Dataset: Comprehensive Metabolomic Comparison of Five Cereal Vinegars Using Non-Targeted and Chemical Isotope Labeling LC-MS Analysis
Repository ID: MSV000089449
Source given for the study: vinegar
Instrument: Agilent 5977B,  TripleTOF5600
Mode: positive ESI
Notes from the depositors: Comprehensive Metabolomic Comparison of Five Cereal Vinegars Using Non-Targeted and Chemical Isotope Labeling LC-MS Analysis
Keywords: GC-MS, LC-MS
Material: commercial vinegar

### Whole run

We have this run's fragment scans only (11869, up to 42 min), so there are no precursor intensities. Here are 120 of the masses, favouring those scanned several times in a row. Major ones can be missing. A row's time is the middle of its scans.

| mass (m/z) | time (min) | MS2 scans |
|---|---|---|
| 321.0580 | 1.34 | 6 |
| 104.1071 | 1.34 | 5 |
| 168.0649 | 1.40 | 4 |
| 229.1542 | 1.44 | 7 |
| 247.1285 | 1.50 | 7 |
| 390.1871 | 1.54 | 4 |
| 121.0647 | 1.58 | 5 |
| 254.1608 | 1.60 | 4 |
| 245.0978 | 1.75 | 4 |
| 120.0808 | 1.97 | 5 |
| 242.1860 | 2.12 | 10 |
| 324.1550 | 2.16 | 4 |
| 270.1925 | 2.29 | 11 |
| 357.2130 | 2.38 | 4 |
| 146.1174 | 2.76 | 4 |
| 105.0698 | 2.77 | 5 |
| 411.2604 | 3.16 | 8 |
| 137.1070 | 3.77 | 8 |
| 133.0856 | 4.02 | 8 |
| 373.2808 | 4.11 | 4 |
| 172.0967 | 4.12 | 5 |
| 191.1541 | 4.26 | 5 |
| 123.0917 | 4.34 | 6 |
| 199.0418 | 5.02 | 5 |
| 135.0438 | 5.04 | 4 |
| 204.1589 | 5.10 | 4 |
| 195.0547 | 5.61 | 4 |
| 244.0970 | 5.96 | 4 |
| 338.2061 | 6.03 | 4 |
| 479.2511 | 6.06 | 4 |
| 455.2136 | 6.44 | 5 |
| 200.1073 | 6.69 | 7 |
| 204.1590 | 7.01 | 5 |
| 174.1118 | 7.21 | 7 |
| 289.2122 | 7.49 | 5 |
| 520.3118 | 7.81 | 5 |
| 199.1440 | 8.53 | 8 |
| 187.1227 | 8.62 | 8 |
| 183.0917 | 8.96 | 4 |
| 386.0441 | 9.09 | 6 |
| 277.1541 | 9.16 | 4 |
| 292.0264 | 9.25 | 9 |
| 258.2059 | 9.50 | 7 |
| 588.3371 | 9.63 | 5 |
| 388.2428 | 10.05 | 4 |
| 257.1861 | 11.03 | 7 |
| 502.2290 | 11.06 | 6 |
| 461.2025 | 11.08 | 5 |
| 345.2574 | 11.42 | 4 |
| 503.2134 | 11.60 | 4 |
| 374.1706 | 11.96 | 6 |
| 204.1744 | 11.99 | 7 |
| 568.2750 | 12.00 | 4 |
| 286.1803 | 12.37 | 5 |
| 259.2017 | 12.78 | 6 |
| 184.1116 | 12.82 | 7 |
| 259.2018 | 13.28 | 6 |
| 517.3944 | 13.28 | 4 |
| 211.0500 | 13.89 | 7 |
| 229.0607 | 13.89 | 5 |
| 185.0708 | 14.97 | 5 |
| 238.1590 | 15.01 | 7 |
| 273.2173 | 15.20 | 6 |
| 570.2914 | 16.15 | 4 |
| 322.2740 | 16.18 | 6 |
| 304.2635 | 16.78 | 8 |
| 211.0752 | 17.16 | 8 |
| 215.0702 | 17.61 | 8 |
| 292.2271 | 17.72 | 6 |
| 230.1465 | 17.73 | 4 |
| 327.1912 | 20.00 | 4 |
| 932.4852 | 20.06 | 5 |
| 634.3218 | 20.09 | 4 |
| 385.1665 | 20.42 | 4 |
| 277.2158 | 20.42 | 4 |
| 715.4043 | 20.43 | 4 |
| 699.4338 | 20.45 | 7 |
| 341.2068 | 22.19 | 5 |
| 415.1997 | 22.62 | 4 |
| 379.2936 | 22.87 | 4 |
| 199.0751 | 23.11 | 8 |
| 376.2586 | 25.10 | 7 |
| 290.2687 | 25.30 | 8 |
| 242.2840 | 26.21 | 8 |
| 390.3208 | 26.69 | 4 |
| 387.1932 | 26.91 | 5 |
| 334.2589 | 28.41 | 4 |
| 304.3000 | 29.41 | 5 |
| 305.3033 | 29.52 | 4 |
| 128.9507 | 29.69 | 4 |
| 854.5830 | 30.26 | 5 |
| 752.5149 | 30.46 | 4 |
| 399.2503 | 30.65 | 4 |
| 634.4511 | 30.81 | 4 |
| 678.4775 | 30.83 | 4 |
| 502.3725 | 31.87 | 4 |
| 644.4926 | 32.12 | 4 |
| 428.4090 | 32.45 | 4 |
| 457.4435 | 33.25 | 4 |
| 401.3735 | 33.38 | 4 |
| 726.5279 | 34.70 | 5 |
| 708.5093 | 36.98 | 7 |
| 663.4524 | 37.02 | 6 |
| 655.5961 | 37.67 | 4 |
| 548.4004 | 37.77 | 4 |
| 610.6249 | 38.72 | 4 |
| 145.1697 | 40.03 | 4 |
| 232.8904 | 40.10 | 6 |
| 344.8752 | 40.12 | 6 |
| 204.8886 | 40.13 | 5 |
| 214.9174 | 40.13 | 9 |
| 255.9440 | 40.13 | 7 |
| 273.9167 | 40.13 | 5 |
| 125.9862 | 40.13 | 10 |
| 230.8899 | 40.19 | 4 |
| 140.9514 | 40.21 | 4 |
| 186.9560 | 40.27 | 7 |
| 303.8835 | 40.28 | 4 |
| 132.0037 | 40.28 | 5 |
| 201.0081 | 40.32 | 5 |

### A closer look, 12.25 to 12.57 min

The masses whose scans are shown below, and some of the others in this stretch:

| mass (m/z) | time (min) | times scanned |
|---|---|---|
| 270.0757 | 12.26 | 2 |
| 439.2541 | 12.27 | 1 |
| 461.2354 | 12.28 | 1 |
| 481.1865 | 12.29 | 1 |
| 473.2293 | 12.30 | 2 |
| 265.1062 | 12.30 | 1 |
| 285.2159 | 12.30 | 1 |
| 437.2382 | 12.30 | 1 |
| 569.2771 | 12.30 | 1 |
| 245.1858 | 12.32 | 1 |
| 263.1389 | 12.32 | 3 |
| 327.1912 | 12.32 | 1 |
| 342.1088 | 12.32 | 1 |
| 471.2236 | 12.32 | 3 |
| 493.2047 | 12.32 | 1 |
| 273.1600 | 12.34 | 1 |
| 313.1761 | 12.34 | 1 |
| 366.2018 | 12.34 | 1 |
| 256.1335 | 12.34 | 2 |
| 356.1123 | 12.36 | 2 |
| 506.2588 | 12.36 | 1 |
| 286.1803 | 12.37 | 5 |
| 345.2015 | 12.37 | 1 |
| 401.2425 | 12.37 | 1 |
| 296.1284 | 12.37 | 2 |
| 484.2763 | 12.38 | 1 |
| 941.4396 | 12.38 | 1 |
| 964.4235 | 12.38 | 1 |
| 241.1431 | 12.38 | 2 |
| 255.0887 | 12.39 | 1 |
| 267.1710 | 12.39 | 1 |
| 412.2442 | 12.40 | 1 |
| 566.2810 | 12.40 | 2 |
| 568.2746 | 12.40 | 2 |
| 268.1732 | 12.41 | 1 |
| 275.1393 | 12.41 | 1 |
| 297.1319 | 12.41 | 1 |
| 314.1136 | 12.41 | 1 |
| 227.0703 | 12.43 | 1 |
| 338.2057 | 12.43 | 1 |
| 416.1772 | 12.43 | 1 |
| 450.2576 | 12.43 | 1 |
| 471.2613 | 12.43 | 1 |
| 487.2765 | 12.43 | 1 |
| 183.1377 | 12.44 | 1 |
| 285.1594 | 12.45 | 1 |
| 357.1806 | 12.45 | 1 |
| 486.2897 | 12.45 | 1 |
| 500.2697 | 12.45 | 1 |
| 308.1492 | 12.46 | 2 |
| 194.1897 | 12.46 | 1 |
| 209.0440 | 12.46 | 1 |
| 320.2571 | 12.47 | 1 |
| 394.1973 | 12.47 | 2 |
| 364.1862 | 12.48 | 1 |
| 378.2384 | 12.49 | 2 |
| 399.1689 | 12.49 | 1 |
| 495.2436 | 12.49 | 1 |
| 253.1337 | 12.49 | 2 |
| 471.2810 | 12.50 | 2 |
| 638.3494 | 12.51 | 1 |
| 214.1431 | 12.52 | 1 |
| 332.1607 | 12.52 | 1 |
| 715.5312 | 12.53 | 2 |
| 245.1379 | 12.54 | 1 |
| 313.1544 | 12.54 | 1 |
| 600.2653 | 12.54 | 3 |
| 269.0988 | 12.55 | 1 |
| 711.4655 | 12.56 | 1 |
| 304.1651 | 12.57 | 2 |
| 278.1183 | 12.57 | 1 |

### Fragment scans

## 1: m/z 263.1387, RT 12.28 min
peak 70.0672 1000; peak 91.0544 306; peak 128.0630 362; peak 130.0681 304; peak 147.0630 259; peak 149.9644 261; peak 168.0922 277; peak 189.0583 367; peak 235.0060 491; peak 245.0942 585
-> Ion formula probably C14H19N2O3+. Much of the strong signal is not assigned to this ion.

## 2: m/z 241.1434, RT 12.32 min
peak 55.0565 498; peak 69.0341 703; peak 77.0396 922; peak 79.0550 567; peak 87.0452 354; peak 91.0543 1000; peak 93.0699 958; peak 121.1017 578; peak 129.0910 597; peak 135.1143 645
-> Ion formula probably C13H21O4+.

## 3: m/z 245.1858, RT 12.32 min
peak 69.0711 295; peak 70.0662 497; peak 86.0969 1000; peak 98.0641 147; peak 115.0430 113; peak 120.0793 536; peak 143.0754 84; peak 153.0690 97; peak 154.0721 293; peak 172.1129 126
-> Ion C12H25N2O3+, likely [M+H]+ of C12H24N2O3; structure open. Likely class: Carboxylic acids and derivatives.
Annotated peaks: 69.0711 = C5H9+; 70.0662 = C4H8N+; 86.0969 = C5H12N+
Structure candidates for C12H24N2O3 [M+H]+, most likely first: Isoleucylisoleucine, CCC(C)C(N)C(=O)NC(C(=O)O)C(C)CC (8%); H-Leu-Ile-OH, CCC(C)C(NC(=O)C(N)CC(C)C)C(=O)O (6%); Leucylleucine, CC(C)CC(N)C(=O)NC(CC(C)C)C(=O)O (5%); H-Ile-Leu-OH, CCC(C)C(N)C(=O)NC(CC(C)C)C(=O)O (4%); something else (77%)

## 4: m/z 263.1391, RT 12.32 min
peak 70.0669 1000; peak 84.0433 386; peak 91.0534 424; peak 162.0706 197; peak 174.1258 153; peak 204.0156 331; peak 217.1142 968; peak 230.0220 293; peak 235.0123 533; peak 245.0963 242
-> Ion formula probably C14H19N2O3+. This scan alone may not settle the call. Much of the strong signal is not assigned to this ion.

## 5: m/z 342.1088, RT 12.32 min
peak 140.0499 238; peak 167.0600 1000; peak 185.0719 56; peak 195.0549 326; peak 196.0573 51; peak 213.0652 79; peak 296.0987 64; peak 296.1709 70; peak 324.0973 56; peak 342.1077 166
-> Ion C17H16N3O5+, likely [M+H]+ of C17H15N3O5; structure open.
Annotated peaks: 140.0499 = C10H6N+; 167.0600 = C11H7N2+; 185.0719 = C11H9N2O+; 195.0549 = C12H7N2O+; 213.0652 = C12H9N2O2+; 324.0973 = C17H14N3O4+ (loss of H2O); 342.1077 = precursor
Structure candidates for C17H15N3O5 [M+H]+, most likely first: O=C(O)CCC(NC(=O)c1nccc2c1[nH]c1ccccc12)C(=O)O (in silico) (10%); O=C(O)CCC(NC(=O)c1cc2c(cn1)[nH]c1ccccc12)C(=O)O (in silico) (9%); something else (81%)

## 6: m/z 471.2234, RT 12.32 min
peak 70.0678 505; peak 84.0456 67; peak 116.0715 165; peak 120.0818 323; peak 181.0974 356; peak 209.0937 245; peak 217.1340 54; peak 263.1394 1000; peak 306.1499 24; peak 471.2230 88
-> Ion C24H31N4O6+, likely [M+H]+ of C24H30N4O6; structure open. Likely class: Polypeptides.
Annotated peaks: 84.0456 = C4H6NO+; 116.0715 = C5H10NO2+; 120.0818 = C8H10N+; 181.0974 = C9H13N2O2+; 209.0937 = C10H13N2O3+; 217.1340 = C13H17N2O+; 263.1394 = C14H19N2O3+; 471.2230 = precursor
Structure candidates, most likely first: O=C1CCC(C(=O)N2CCCC2C(=O)NC(Cc2ccccc2)C(=O)N2CCCC2C(=O)O)N1 as [M+H]+ (in silico) (7%); O=C1CCC(C(=O)N2CCCC2C(=O)N2CCCC2C(=O)NC(Cc2ccccc2)C(=O)O)N1 as [M+H]+ (in silico) (5%); NC(CCC(=O)O)C(=O)N1CCCC1C(=O)NC(Cc1ccccc1)C(=O)N1CCCC1C(=O)O as [M+H-H2O]+ (in silico) (3%); something else (85%)

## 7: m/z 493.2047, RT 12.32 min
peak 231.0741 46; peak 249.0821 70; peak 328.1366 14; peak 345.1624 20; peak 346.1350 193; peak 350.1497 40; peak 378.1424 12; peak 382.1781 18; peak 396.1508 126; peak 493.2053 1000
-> Appears at about the same time as scan 6, and together they fit one molecule, C24H30N4O6, as [M+H]+ there and [M+Na]+ here. That would make the ion C24H30N4NaO6+.
Annotated peaks: 345.1624 = C22H21N2O2+; 346.1350 = C15H21N3NaO5+; 382.1781 = C21H24N3O4+; 396.1508 = C19H23N3NaO5+ (loss of C5H7NO); 493.2053 = precursor
Structure candidates for C24H30N4O6 [M+Na]+, most likely first: O=C1CCC(C(=O)N2CCCC2C(=O)NC(Cc2ccccc2)C(=O)N2CCCC2C(=O)O)N1 (in silico) (7%); O=C1CCC(C(=O)N2CCCC2C(=O)N2CCCC2C(=O)NC(Cc2ccccc2)C(=O)O)N1 (in silico) (7%); something else (86%)

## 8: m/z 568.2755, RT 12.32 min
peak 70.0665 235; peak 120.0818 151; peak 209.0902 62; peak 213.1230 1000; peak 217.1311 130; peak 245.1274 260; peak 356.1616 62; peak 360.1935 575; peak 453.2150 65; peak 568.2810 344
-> Ion C29H38N5O7+, likely [M+H]+ of C29H37N5O7; structure open. This scan alone may not settle the call.
Annotated peaks: 120.0818 = C8H10N+; 213.1230 = C10H17N2O3+; 356.1616 = C19H22N3O4+; 453.2150 = C24H29N4O5+; 568.2810 = precursor
Structure candidates for C29H37N5O7 [M+H]+, most likely first: O=C1CCC(C(=O)N2CCCC2C(=O)NC(Cc2ccccc2)C(=O)N2CCCC2C(=O)N2CCCC2C(=O)O)N1 (in silico) (14%); something else (86%)

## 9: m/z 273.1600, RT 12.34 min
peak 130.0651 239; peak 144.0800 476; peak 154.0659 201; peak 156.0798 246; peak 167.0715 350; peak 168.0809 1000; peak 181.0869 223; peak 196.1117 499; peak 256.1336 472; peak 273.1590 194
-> Ion C16H21N2O2+, likely [M+H]+ of C16H20N2O2; structure open.
Annotated peaks: 130.0651 = C9H8N+; 144.0800 = C10H10N+; 154.0659 = C11H8N+; 156.0798 = C11H10N+; 168.0809 = C12H10N+; 196.1117 = C14H14N+ (loss of C2H7NO2); 256.1336 = C16H18NO2+ (loss of NH3); 273.1590 = precursor
Structure candidates for C16H20N2O2 [M+H]+, most likely first: CC(C)CC1NC(C(=O)O)Cc2c1[nH]c1ccccc21 (13%); CCCCC1NC(C(=O)O)Cc2c1[nH]c1ccccc21 (6%); CC(C)=CCc1[nH]c2ccccc2c1CC(N)C(=O)O (4%); something else (77%)

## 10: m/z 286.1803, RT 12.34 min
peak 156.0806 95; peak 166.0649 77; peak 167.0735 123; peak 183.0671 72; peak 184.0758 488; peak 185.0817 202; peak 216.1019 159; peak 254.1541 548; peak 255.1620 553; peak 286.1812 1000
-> Best formula C18H23NO2 as [M+H]+; not identified further.
Annotated peaks: 156.0806 = C11H10N+; 184.0758 = C12H10NO+; 216.1019 = C13H14NO2+ (loss of C5H10); 254.1541 = C17H20NO+ (loss of CH4O); 286.1812 = precursor

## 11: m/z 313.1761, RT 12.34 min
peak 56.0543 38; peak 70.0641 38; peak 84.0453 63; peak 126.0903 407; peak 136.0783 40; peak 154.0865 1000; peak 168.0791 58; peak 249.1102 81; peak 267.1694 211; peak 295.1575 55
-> Ion C15H25N2O5+, likely [M+H]+ of C15H24N2O5; structure open.
Annotated peaks: 84.0453 = C4H6NO+; 126.0903 = C7H12NO+; 154.0865 = C8H12NO2+; 267.1694 = C14H23N2O3+ (loss of CH2O2)

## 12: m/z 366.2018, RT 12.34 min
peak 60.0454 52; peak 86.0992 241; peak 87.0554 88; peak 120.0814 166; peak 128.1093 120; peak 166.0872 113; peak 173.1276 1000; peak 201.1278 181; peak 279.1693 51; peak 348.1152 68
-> Tentatively Ser-Leu-Phe, CC(C)CC(NC(=O)C(N)CO)C(=O)NC(Cc1ccccc1)C(=O)O or a related isomer (C18H27N3O5, [M+H]+).
Annotated peaks: 60.0454 = C2H6NO+; 87.0554 = C3H7N2O+; 120.0814 = C8H10N+; 166.0872 = C9H12NO2+; 173.1276 = C8H17N2O2+; 201.1278 = C14H17O+; 279.1693 = C15H23N2O3+ (loss of C3H5NO2)
Structure candidates for C18H27N3O5 [M+H]+, most likely first: Ser-Leu-Phe, CC(C)CC(NC(=O)C(N)CO)C(=O)NC(Cc1ccccc1)C(=O)O (13%); Ser-Ile-Phe, CCC(C)C(NC(=O)C(N)CO)C(=O)NC(Cc1ccccc1)C(=O)O (7%); something else (80%)

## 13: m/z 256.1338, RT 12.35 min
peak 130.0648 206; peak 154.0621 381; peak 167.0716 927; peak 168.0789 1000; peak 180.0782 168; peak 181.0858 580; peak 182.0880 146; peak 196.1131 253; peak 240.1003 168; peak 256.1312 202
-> Composition C16H18NO2+; not identified further. Much of the strong signal is not assigned to this ion.

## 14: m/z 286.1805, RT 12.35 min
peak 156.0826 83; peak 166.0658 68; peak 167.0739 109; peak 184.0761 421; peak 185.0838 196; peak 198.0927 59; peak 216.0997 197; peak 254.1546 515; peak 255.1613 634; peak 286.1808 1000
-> Ion C18H24NO2+; neutral C18H23NO2, RDBE 8; structure open.
Annotated peaks: 184.0761 = C12H10NO+; 198.0927 = C13H12NO+ (loss of C5H12O); 254.1546 = C17H20NO+ (loss of CH4O); 286.1808 = precursor

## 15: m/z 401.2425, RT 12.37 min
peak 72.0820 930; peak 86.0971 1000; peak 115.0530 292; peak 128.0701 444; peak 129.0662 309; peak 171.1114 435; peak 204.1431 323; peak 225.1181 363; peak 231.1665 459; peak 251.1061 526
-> Small ions: 86.0971 C5H12N+, 72.0820 C4H10N+. Often a marker: 86.0971 (leucine or isoleucine immonium); isomers are possible.

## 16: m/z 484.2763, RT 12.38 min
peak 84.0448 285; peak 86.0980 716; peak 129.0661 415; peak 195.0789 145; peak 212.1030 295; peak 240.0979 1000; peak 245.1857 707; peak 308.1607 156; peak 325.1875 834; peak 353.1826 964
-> Ion C22H38N5O7+, likely [M+H]+ of C22H37N5O7; structure open. Likely class: Polypeptides.
Annotated peaks: 84.0448 = C4H6NO+; 129.0661 = C5H9N2O2+; 212.1030 = C9H14N3O3+; 240.0979 = C10H14N3O4+; 245.1857 = C12H25N2O3+; 308.1607 = C15H22N3O4+; 325.1875 = C15H25N4O4+; 353.1826 = C16H25N4O5+

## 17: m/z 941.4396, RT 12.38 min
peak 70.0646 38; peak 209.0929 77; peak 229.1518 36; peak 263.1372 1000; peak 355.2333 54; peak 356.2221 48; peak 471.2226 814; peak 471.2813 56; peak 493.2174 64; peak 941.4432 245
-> Comes out with scan 6, and the two masses fit one molecule, C24H30N4O6, as [M+H]+ there and [2M+H]+ here. That would make the ion C48H61N8O12+.
Annotated peaks: 209.0929 = C10H13N2O3+; 941.4432 = precursor

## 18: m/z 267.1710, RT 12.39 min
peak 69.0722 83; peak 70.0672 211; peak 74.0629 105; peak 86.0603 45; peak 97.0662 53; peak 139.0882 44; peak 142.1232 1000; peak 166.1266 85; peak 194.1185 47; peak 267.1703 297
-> Ion formula probably C14H23N2O3+. This scan alone may not settle the call.
Annotated peaks: 86.0603 = C4H8NO+; 142.1232 = C8H16NO+; 194.1185 = C11H16NO2+ (loss of C3H7NO); 267.1703 = precursor

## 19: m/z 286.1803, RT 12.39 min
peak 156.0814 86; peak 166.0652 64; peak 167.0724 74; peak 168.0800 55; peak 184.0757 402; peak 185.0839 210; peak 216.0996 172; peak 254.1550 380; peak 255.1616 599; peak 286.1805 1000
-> Formula candidates: C18H24NO2+, score 0.86. Top candidate: [M+H]+ of C18H23NO2. Under C18H24NO2+: assigned product ions: 254.1550 C17H20NO+, 184.0757 C12H10NO+, 168.0800 C12H10N+, 156.0814 C11H10N+. Mass differences fit CH4O to 254.1550.

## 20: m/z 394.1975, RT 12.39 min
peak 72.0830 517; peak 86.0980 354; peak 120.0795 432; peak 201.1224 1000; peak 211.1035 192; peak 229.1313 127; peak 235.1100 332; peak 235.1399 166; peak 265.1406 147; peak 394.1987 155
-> Tentatively Asp-Ile-Phe, CCC(C)C(NC(=O)C(N)CC(=O)O)C(=O)NC(Cc1ccccc1)C(=O)O or a related isomer (C19H27N3O6, [M+H]+).
Annotated peaks: 201.1224 = C9H17N2O3+; 235.1100 = C17H15O+; 265.1406 = C10H21N2O6+; 394.1987 = precursor
Structure candidates for C19H27N3O6 [M+H]+, most likely first: Asp-Ile-Phe, CCC(C)C(NC(=O)C(N)CC(=O)O)C(=O)NC(Cc1ccccc1)C(=O)O (4%); Ile-Asp-Phe, CCC(C)C(N)C(=O)NC(CC(=O)O)C(=O)NC(Cc1ccccc1)C(=O)O (4%); Leu-Asp-Phe, CC(C)CC(N)C(=O)NC(CC(=O)O)C(=O)NC(Cc1ccccc1)C(=O)O (4%); something else (88%)

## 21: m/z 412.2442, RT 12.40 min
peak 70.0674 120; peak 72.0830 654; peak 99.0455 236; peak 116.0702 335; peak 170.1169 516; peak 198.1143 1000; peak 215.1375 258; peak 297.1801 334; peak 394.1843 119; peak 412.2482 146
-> Composition C20H34N3O6+; not identified further.
Annotated peaks: 116.0702 = C5H10NO2+; 170.1169 = C9H16NO2+; 215.1375 = C10H19N2O3+; 297.1801 = C15H25N2O4+; 412.2482 = precursor

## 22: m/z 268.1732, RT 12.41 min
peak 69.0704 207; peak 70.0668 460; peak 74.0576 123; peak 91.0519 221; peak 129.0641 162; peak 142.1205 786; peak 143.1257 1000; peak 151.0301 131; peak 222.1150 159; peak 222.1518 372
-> Small ions: 69.0704 C5H9+.

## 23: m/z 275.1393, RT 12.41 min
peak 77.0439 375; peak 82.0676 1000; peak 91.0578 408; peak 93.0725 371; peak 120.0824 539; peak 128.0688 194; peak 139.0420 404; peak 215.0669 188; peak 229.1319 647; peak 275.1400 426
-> Ion formula probably C15H19N2O3+. Much of the strong signal is not assigned to this ion.

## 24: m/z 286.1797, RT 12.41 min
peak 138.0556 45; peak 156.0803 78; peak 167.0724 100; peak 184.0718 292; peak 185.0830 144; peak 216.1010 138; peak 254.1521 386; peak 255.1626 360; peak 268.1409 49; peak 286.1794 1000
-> Not annotated.

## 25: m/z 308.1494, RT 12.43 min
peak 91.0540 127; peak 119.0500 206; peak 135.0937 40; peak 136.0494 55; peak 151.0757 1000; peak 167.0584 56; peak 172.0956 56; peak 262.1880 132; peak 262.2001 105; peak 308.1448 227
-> Ion formula probably C16H22NO5+. This scan alone may not settle the call.
Annotated peaks: 91.0540 = C7H7+; 119.0500 = C8H7O+; 151.0757 = C9H11O2+; 172.0956 = C8H14NO3+

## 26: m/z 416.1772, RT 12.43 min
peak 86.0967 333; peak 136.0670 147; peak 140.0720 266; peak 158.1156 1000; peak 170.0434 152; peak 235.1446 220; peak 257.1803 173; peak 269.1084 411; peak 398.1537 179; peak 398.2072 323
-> Small ions: 86.0967 C5H12N+. Often a marker: 86.0967 (leucine or isoleucine immonium); isomers are possible.

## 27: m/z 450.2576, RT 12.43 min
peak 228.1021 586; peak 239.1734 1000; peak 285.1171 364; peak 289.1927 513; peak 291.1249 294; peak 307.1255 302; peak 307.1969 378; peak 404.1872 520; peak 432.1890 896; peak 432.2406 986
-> No confident match or formula.

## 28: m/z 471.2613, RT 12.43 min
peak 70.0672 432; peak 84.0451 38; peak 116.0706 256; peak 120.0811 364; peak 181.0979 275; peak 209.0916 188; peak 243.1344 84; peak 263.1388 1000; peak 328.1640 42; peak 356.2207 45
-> Small ions: 120.0811 C8H10N+, 116.0706 C5H10NO2+. Often a marker: 120.0811 (phenylalanine immonium); isomers are possible.

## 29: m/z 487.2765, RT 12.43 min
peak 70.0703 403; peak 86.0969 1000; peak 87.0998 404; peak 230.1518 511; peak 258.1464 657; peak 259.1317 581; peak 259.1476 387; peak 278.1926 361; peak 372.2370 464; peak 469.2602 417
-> Small ions: 86.0969 C5H12N+. Often a marker: 86.0969 (leucine or isoleucine immonium); isomers are possible.

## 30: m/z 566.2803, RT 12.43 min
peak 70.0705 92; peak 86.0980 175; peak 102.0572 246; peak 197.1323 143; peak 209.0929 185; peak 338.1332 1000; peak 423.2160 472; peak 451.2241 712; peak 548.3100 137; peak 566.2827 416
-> Unassigned.

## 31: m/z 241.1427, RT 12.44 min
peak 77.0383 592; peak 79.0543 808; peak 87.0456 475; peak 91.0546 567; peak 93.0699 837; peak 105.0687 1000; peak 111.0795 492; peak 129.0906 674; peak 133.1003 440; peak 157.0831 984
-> Ion C13H21O4+, likely [M+H]+ of C13H20O4; structure open.
Annotated peaks: 77.0383 = C6H5+; 79.0543 = C6H7+; 91.0546 = C7H7+; 93.0699 = C7H9+; 105.0687 = C8H9+; 111.0795 = C7H11O+; 129.0906 = C7H13O2+; 133.1003 = C10H13+

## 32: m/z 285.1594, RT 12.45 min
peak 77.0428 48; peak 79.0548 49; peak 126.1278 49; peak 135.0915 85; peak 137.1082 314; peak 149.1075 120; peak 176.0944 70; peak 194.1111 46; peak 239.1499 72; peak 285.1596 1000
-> Ion C17H21N2O2+, likely [M+H]+ of C17H20N2O2; structure open.
Annotated peaks: 79.0548 = C6H7+; 126.1278 = C8H16N+; 135.0915 = C8H11N2+; 137.1082 = C8H13N2+; 149.1075 = C9H13N2+; 285.1596 = precursor

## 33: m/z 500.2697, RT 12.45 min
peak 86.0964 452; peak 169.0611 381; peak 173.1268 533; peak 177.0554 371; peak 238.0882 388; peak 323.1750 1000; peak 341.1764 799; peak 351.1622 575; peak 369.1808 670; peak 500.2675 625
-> Ion formula probably C22H38N5O8+. This spectrum alone may not be enough to confirm it.
Annotated peaks: 86.0964 = C5H12N+; 169.0611 = C7H9N2O3+; 177.0554 = C10H9O3+; 238.0882 = C15H12NO2+; 323.1750 = C20H23N2O2+; 369.1808 = C21H25N2O4+; 500.2675 = precursor

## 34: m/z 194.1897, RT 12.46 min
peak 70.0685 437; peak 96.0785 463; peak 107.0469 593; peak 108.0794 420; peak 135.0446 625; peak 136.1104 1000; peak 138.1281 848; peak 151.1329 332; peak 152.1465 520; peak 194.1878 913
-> Mass differences fit C4H8 to 138.1281. Small ions: 138.1281 C9H16N+.

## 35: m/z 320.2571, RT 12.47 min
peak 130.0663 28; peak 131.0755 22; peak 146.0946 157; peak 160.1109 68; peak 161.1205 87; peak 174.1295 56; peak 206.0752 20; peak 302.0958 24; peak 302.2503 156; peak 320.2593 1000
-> Ion C20H34NO2+, likely [M+H]+ of C20H33NO2; structure open.
Annotated peaks: 130.0663 = C9H8N+; 160.1109 = C11H14N+; 302.2503 = C20H32NO+ (loss of H2O); 320.2593 = precursor

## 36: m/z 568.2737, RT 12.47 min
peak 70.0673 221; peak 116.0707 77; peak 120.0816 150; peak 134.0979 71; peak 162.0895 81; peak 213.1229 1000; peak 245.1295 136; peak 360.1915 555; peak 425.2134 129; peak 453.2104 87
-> Ion C29H38N5O7+, likely [M+H]+ of C29H37N5O7; structure open.
Annotated peaks: 116.0707 = C5H10NO2+; 120.0816 = C8H10N+; 213.1229 = C10H17N2O3+; 245.1295 = C14H17N2O2+; 360.1915 = C19H26N3O4+; 453.2104 = C24H29N4O5+
Structure candidates for C29H37N5O7 [M+H]+, most likely first: O=C1CCC(C(=O)N2CCCC2C(=O)NC(Cc2ccccc2)C(=O)N2CCCC2C(=O)N2CCCC2C(=O)O)N1 (in silico) (17%); something else (83%)

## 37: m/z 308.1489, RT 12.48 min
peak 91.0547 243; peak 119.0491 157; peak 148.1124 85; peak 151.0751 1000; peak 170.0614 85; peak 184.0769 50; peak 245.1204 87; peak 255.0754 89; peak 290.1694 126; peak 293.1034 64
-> Ion formula probably C16H22NO5+.
Annotated peaks: 91.0547 = C7H7+; 119.0491 = C8H7O+; 148.1124 = C10H14N+; 151.0751 = C9H11O2+

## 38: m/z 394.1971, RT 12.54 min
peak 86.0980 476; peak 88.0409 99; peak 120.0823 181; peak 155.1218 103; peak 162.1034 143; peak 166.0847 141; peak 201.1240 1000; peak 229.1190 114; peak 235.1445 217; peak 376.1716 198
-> Ion C19H28N3O6+, likely [M+H]+ of C19H27N3O6; structure open.
Annotated peaks: 162.1034 = C9H12N3+; 201.1240 = C9H17N2O3+; 229.1190 = C10H17N2O4+; 235.1445 = C13H19N2O2+
Structure candidates for C19H27N3O6 [M+H]+, most likely first: Leu-Asp-Phe, CC(C)CC(N)C(=O)NC(CC(=O)O)C(=O)NC(Cc1ccccc1)C(=O)O (19%); Asp-Leu-Phe, CC(C)CC(NC(=O)C(N)CC(=O)O)C(=O)NC(Cc1ccccc1)C(=O)O (17%); Ile-Asp-Phe, CCC(C)C(N)C(=O)NC(CC(=O)O)C(=O)NC(Cc1ccccc1)C(=O)O (5%); Asp-Ile-Phe, CCC(C)C(NC(=O)C(N)CC(=O)O)C(=O)NC(Cc1ccccc1)C(=O)O (4%); something else (55%)

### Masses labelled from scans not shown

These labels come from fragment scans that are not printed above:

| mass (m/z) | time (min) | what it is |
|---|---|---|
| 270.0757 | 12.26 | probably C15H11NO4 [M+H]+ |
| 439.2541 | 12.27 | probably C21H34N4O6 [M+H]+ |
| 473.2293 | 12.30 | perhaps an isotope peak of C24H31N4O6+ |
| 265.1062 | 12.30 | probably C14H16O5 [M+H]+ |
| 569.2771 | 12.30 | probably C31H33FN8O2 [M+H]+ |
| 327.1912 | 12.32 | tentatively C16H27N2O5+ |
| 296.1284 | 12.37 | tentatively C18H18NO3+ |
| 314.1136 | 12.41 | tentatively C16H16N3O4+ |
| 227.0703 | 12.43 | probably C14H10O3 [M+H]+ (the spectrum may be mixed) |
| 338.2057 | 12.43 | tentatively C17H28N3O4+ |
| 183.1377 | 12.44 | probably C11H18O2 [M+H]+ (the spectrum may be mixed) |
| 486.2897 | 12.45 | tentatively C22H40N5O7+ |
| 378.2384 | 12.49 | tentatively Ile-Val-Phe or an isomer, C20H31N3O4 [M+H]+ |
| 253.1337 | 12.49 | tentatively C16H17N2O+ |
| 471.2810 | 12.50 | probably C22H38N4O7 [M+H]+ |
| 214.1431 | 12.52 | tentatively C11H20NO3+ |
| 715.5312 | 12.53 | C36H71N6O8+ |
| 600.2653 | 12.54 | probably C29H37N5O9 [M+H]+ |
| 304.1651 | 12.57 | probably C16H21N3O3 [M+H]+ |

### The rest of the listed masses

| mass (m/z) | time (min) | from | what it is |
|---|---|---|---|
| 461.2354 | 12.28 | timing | probably [M+Na]+ of the molecule that gives 439.2541 (C21H34N4O6) |
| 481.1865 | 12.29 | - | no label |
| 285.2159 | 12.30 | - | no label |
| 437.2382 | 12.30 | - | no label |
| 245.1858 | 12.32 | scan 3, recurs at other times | probably C12H24N2O3 [M+H]+ (perhaps background, or a peak's tail) |
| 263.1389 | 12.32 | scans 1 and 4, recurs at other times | tentatively C14H19N2O3+ (the spectrum may be mixed) (perhaps background, or a peak's tail) |
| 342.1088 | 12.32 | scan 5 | probably C17H15N3O5 [M+H]+ |
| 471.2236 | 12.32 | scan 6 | probably C24H30N4O6 [M+H]+ |
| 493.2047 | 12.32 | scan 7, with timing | probably [M+Na]+ of the molecule that gives 471.2236 (C24H30N4O6) |
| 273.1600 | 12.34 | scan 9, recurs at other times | probably C16H20N2O2 [M+H]+ (perhaps background, or a peak's tail) |
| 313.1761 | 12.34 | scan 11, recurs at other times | probably C15H24N2O5 [M+H]+ (perhaps background, or a peak's tail) |
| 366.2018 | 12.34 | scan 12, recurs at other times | tentatively Ser-Leu-Phe or an isomer, C18H27N3O5 [M+H]+ (perhaps background, or a peak's tail) |
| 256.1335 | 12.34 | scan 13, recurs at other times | probably C16H18NO2+ (the spectrum may be mixed) (perhaps background, or a peak's tail) |
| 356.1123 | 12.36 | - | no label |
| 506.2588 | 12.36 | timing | probably [M+Na]+ of the molecule that gives 484.2763 (C22H37N5O7) |
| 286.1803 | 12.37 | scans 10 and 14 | probably C18H23NO2 [M+H]+ |
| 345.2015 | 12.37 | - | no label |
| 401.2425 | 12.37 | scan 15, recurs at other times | no label (perhaps background, or a peak's tail) |
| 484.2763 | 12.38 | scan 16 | probably C22H37N5O7 [M+H]+ |
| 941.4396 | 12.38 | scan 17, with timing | probably [2M+H]+ of the molecule that gives 471.2236 (C24H30N4O6) |
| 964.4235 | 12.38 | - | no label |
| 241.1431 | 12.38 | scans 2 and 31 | probably C13H20O4 [M+H]+ |
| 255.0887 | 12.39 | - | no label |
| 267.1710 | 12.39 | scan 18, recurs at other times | tentatively C14H23N2O3+ (perhaps background, or a peak's tail) |
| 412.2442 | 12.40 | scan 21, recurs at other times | C20H34N3O6+ (perhaps background, or a peak's tail) |
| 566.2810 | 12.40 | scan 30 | no label |
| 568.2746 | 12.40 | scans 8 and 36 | probably C29H37N5O7 [M+H]+ |
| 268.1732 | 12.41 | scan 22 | no label |
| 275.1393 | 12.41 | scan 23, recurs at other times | tentatively C15H19N2O3+ (the spectrum may be mixed) (perhaps background, or a peak's tail) |
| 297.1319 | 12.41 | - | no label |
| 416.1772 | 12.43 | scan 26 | no label |
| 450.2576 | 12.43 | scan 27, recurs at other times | no label (perhaps background, or a peak's tail) |
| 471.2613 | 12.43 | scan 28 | no label |
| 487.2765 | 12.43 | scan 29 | no label |
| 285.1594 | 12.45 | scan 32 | probably C17H20N2O2 [M+H]+ |
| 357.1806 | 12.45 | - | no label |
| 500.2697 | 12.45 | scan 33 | tentatively C22H38N5O8+ |
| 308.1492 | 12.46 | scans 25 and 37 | tentatively C16H22NO5+ |
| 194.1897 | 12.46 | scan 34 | no label |
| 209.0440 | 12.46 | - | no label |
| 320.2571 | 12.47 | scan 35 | probably C20H33NO2 [M+H]+ |
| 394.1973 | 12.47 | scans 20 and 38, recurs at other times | tentatively Asp-Ile-Phe or an isomer, C19H27N3O6 [M+H]+ (perhaps background, or a peak's tail) |
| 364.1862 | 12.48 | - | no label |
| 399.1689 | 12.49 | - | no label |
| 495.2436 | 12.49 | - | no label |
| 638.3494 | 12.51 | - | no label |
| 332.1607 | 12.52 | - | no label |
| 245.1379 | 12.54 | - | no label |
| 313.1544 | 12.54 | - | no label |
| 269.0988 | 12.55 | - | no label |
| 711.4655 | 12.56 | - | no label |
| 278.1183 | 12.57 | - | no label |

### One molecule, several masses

- At 12.27 min, 2 masses probably come from one molecule, C21H34N4O6: 439.2541 [M+H]+ and 461.2354 [M+Na]+.
- At 12.32 min, 3 masses probably come from one molecule, C24H30N4O6: 471.2236 [M+H]+, 493.2047 [M+Na]+ and 941.4396 [2M+H]+.
- At 12.38 min, 2 masses probably come from one molecule, C22H37N5O7: 484.2763 [M+H]+ and 506.2588 [M+Na]+.